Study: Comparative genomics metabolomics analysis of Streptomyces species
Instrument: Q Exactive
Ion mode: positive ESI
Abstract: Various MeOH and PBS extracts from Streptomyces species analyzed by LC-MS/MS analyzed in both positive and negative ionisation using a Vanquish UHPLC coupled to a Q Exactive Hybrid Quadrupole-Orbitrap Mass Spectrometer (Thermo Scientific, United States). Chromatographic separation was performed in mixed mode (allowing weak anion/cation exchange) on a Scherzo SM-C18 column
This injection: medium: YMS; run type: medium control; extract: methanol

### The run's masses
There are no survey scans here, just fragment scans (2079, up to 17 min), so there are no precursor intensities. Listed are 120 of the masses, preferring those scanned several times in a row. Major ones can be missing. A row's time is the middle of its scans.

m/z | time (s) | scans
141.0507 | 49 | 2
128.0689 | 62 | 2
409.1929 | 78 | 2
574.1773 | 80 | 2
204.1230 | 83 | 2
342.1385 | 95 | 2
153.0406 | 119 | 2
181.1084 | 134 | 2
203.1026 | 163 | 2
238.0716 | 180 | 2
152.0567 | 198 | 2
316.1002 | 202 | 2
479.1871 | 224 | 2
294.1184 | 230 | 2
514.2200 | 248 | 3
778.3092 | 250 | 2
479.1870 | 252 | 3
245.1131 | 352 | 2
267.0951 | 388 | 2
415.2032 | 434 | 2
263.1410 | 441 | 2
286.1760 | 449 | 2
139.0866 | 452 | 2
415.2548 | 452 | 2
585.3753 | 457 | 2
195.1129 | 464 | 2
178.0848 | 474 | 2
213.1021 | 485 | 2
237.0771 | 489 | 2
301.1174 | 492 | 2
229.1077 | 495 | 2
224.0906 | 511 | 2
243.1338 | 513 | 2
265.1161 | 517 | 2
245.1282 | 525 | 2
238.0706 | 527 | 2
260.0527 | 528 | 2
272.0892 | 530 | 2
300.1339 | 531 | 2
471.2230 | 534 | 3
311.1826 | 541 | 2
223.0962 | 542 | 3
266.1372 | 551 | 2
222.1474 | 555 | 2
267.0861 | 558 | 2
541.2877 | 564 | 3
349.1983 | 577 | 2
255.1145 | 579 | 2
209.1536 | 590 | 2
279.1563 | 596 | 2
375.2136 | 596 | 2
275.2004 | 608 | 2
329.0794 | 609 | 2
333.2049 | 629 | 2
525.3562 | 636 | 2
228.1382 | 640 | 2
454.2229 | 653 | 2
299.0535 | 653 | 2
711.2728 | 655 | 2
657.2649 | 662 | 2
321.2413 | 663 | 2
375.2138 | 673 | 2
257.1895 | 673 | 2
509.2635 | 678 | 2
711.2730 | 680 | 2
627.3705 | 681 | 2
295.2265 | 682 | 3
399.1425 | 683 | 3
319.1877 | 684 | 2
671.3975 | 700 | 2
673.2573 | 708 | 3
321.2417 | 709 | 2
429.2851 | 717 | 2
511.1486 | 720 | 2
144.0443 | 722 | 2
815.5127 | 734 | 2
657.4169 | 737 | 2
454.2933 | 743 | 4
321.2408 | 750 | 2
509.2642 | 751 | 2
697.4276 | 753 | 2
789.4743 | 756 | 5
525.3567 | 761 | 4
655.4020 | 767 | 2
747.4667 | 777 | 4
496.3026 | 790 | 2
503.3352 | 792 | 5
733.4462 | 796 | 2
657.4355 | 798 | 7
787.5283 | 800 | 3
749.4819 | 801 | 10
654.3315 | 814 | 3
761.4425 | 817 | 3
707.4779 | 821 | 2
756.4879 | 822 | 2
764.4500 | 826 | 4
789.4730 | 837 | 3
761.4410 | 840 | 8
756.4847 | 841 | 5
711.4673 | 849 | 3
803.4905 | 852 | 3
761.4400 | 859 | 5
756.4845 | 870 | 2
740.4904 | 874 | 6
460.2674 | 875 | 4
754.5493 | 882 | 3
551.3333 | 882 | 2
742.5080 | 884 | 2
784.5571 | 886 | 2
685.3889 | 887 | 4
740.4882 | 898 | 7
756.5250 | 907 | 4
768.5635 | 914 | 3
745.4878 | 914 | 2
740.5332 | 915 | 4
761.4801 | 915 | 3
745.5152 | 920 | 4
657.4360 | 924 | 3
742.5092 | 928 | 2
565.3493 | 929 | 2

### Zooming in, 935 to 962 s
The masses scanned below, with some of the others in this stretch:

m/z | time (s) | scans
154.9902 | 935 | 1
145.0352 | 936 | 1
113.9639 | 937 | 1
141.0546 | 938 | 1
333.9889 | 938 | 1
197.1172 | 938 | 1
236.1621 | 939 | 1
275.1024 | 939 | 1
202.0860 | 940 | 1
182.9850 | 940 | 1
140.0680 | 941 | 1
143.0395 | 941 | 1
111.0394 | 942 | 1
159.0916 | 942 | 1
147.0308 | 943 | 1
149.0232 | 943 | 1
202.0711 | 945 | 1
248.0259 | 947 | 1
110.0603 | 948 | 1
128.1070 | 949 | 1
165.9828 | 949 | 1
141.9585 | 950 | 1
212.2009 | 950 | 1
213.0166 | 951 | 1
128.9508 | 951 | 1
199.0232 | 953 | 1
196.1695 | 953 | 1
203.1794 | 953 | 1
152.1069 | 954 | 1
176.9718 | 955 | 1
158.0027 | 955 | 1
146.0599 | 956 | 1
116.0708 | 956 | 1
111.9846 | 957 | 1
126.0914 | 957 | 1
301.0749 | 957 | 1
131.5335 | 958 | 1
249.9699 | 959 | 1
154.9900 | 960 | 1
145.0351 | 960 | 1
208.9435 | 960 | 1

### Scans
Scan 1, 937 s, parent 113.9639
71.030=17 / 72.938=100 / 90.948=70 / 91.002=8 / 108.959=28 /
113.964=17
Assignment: Probably not a sample metabolite as such: iron adduct ion, FeC2H4NO+.

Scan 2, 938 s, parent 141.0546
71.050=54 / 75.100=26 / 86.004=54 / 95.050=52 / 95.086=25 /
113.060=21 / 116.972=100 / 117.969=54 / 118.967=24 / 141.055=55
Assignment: Composition C7H9O3+; not identified further.

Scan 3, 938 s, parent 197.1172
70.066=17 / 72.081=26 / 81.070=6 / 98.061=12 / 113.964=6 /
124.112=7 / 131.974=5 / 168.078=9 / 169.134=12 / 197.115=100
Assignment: By mass alone: 124.112 C8H14N+, 81.070 C6H9+.

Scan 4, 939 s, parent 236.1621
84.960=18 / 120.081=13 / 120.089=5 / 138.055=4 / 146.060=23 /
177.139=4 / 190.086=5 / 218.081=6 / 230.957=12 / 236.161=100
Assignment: Composition C12H23NNaO2+; not identified further. This ion alone may not settle the call.

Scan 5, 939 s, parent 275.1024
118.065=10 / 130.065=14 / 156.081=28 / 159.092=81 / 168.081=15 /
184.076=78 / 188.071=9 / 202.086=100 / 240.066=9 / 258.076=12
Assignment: Best formula C14H14N2O4 as [M+H]+; not identified further.
Fragment ions: 118.065 C8H8N+; 130.065 C9H8N+; 156.081 C11H10N+; 159.092 C10H11N2+; 168.081 C12H10N+; 184.076 C12H10NO+; 188.071 C11H10NO2+; 202.086 C12H12NO2+; 240.066 C14H10NO3+; 258.076 C14H12NO4+

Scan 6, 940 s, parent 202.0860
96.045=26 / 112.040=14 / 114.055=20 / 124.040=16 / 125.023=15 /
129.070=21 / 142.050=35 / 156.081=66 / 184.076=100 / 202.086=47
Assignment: Mass differences fit H2O to 184.076, CH2O2 to 156.081, C6H6 to 124.040. By mass alone: 156.081 C11H10N+, 129.070 C10H9+, 124.040 C6H6NO2+, 114.055 C5H8NO2+, 112.040 C5H6NO2+, 96.045 C5H6NO+.

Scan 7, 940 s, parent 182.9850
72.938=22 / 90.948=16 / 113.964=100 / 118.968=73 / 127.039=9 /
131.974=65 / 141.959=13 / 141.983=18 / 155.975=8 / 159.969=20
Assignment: Likely inorganic or metal-containing ion.

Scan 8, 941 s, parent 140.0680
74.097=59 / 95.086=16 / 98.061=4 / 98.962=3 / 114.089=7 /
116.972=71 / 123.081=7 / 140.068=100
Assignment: Not annotated.

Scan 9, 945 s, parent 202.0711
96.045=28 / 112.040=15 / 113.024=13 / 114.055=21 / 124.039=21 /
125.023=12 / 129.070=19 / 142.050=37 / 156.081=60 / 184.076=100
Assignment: Mass differences fit C2H4O2 to 142.050. By mass alone: 142.050 C6H8NO3+, 125.023 C6H5O3+, 124.039 C6H6NO2+, 114.055 C5H8NO2+, 113.024 C5H5O3+, 112.040 C5H6NO2+, 96.045 C5H6NO+.

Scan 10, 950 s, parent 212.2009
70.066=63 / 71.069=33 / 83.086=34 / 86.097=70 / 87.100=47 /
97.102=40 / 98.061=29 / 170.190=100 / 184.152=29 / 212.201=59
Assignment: Ion C13H26NO+, likely [M+H]+ of C13H25NO; structure open.
Chance of each structure for C13H25NO [M+H]+: N-undec-10-enylacetamide, C=CCCCCCCCCCNC(C)=O (31%); other (69%)
Fragment ions: 70.066 C4H8N+; 83.086 C6H11+; 86.097 C5H12N+; 97.102 C7H13+; 98.061 C5H8NO+; 170.190 C11H24N+; 212.201 precursor

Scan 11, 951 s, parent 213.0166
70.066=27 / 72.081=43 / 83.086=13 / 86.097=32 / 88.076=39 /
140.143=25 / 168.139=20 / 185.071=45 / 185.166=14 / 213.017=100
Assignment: Unassigned.

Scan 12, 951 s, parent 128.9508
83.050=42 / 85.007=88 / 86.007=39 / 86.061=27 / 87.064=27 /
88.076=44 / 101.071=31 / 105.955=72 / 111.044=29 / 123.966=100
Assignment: Not annotated.

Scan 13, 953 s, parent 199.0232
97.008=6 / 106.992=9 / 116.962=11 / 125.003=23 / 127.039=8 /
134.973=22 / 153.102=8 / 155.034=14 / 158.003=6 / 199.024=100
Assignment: Mass differences fit CO2 to 155.034. By mass alone: 155.034 C7H7O4+, 127.039 C6H7O3+.

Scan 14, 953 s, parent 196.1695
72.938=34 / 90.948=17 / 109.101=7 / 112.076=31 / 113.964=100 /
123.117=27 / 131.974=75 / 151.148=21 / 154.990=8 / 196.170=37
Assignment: Ion formula probably C12H22NO+. Much of the strong signal is not assigned to this ion.

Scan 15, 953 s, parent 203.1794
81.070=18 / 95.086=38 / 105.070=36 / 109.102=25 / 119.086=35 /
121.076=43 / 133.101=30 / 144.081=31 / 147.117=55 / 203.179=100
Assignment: Mass differences fit C4H8 to 147.117. By mass alone: 147.117 C11H15+, 133.101 C10H13+, 119.086 C9H11+, 109.102 C8H13+, 105.070 C8H9+, 95.086 C7H11+, 81.070 C6H9+.

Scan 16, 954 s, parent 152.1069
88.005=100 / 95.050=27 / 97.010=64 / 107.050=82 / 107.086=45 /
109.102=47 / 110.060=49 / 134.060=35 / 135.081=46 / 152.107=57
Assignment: Composition C9H14NO+; not identified further.
Fragment ions: 95.050 C6H7O+; 107.050 C7H7O+; 107.086 C8H11+; 109.102 C8H13+; 110.060 C6H8NO+; 135.081 C9H11O+; 152.107 precursor

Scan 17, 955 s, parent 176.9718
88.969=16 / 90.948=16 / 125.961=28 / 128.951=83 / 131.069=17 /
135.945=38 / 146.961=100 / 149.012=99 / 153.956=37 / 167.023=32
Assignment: Probably not a sample metabolite as such: iron adduct ion, FeC4H6N2ONa+.

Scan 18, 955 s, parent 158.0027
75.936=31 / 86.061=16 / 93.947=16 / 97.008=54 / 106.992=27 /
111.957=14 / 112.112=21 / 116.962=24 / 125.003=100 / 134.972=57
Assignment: No annotation.

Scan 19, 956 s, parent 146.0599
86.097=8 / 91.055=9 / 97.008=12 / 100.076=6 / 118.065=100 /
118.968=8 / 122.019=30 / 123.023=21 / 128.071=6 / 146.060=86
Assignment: Composition C9H8NO+; not identified further. Class: Indoles and derivatives.
Fragment ions: 91.055 C7H7+; 118.065 C8H8N+; 146.060 precursor

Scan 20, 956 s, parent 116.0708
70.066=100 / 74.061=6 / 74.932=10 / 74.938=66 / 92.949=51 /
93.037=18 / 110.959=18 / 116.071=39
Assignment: Likely Proline, O=C(O)C1CCCN1 (C5H9NO2, [M+H]+).

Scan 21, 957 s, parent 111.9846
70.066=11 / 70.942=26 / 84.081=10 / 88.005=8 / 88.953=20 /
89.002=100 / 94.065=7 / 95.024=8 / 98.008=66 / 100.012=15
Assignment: No confident match or formula.

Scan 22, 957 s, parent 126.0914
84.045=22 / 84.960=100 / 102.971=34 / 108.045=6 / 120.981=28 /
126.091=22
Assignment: Composition C7H12NO+; not identified further. A better scan would help confirm this. Much of the strong signal is not assigned to this ion.

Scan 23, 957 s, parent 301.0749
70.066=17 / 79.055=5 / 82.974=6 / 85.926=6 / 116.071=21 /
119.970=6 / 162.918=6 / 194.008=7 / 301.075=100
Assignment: Ion formula probably C14H13N4O2S+. A better scan would help confirm this.

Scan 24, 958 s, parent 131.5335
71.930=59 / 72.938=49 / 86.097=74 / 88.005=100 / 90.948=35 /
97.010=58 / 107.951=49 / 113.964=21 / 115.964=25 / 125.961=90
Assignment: Likely inorganic or metal-containing ion. A better scan would help confirm this.

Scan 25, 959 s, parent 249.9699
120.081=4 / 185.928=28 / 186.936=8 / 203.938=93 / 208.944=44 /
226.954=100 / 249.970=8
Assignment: Likely inorganic or metal-containing ion.

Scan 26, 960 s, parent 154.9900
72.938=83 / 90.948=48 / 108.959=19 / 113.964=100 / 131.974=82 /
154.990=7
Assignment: Likely inorganic or metal-containing ion.

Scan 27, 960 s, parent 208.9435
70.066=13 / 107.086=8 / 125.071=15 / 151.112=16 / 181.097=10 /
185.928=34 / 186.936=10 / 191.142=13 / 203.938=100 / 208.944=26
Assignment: Probably not a sample metabolite as such: iron adduct ion, FeC3H7NO4S+.

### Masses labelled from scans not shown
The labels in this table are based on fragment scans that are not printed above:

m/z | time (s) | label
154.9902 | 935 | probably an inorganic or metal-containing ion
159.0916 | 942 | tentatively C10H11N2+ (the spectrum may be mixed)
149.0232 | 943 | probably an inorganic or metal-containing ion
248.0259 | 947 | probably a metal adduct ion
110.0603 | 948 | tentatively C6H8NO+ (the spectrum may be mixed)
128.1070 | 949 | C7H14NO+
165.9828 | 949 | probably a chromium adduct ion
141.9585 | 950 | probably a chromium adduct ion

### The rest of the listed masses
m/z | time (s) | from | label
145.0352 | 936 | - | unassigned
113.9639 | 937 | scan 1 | probably an iron adduct ion
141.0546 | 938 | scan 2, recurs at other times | probably C7H9O3+ (perhaps background, or a peak's tail)
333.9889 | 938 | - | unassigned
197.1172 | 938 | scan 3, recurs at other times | unassigned (perhaps background, or a peak's tail)
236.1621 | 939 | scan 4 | probably C12H23NNaO2+
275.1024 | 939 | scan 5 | probably C14H14N2O4 [M+H]+
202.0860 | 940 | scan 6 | unassigned
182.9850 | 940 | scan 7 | probably an inorganic or metal-containing ion
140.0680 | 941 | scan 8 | unassigned
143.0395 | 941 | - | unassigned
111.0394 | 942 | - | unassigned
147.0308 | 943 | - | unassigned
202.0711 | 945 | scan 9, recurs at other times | unassigned (perhaps background, or a peak's tail)
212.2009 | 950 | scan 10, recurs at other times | probably C13H25NO [M+H]+ (perhaps background, or a peak's tail)
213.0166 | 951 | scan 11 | unassigned
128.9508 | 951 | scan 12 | unassigned
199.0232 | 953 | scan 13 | unassigned
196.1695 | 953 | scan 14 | tentatively C12H22NO+ (the spectrum may be mixed)
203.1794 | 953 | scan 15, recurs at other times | unassigned (perhaps background, or a peak's tail)
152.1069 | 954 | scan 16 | C9H14NO+
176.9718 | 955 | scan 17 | probably an iron adduct ion
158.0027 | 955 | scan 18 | unassigned
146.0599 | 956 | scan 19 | C9H8NO+
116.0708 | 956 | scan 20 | likely Proline, C5H9NO2 [M+H]+
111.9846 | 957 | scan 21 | unassigned
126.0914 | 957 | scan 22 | probably C7H12NO+ (the spectrum may be mixed)
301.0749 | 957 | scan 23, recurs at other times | tentatively C14H13N4O2S+ (perhaps background, or a peak's tail)
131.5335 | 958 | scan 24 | probably an inorganic or metal-containing ion
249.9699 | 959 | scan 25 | probably an inorganic or metal-containing ion
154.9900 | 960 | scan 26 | probably an inorganic or metal-containing ion
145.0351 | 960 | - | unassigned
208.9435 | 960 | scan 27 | probably an iron adduct ion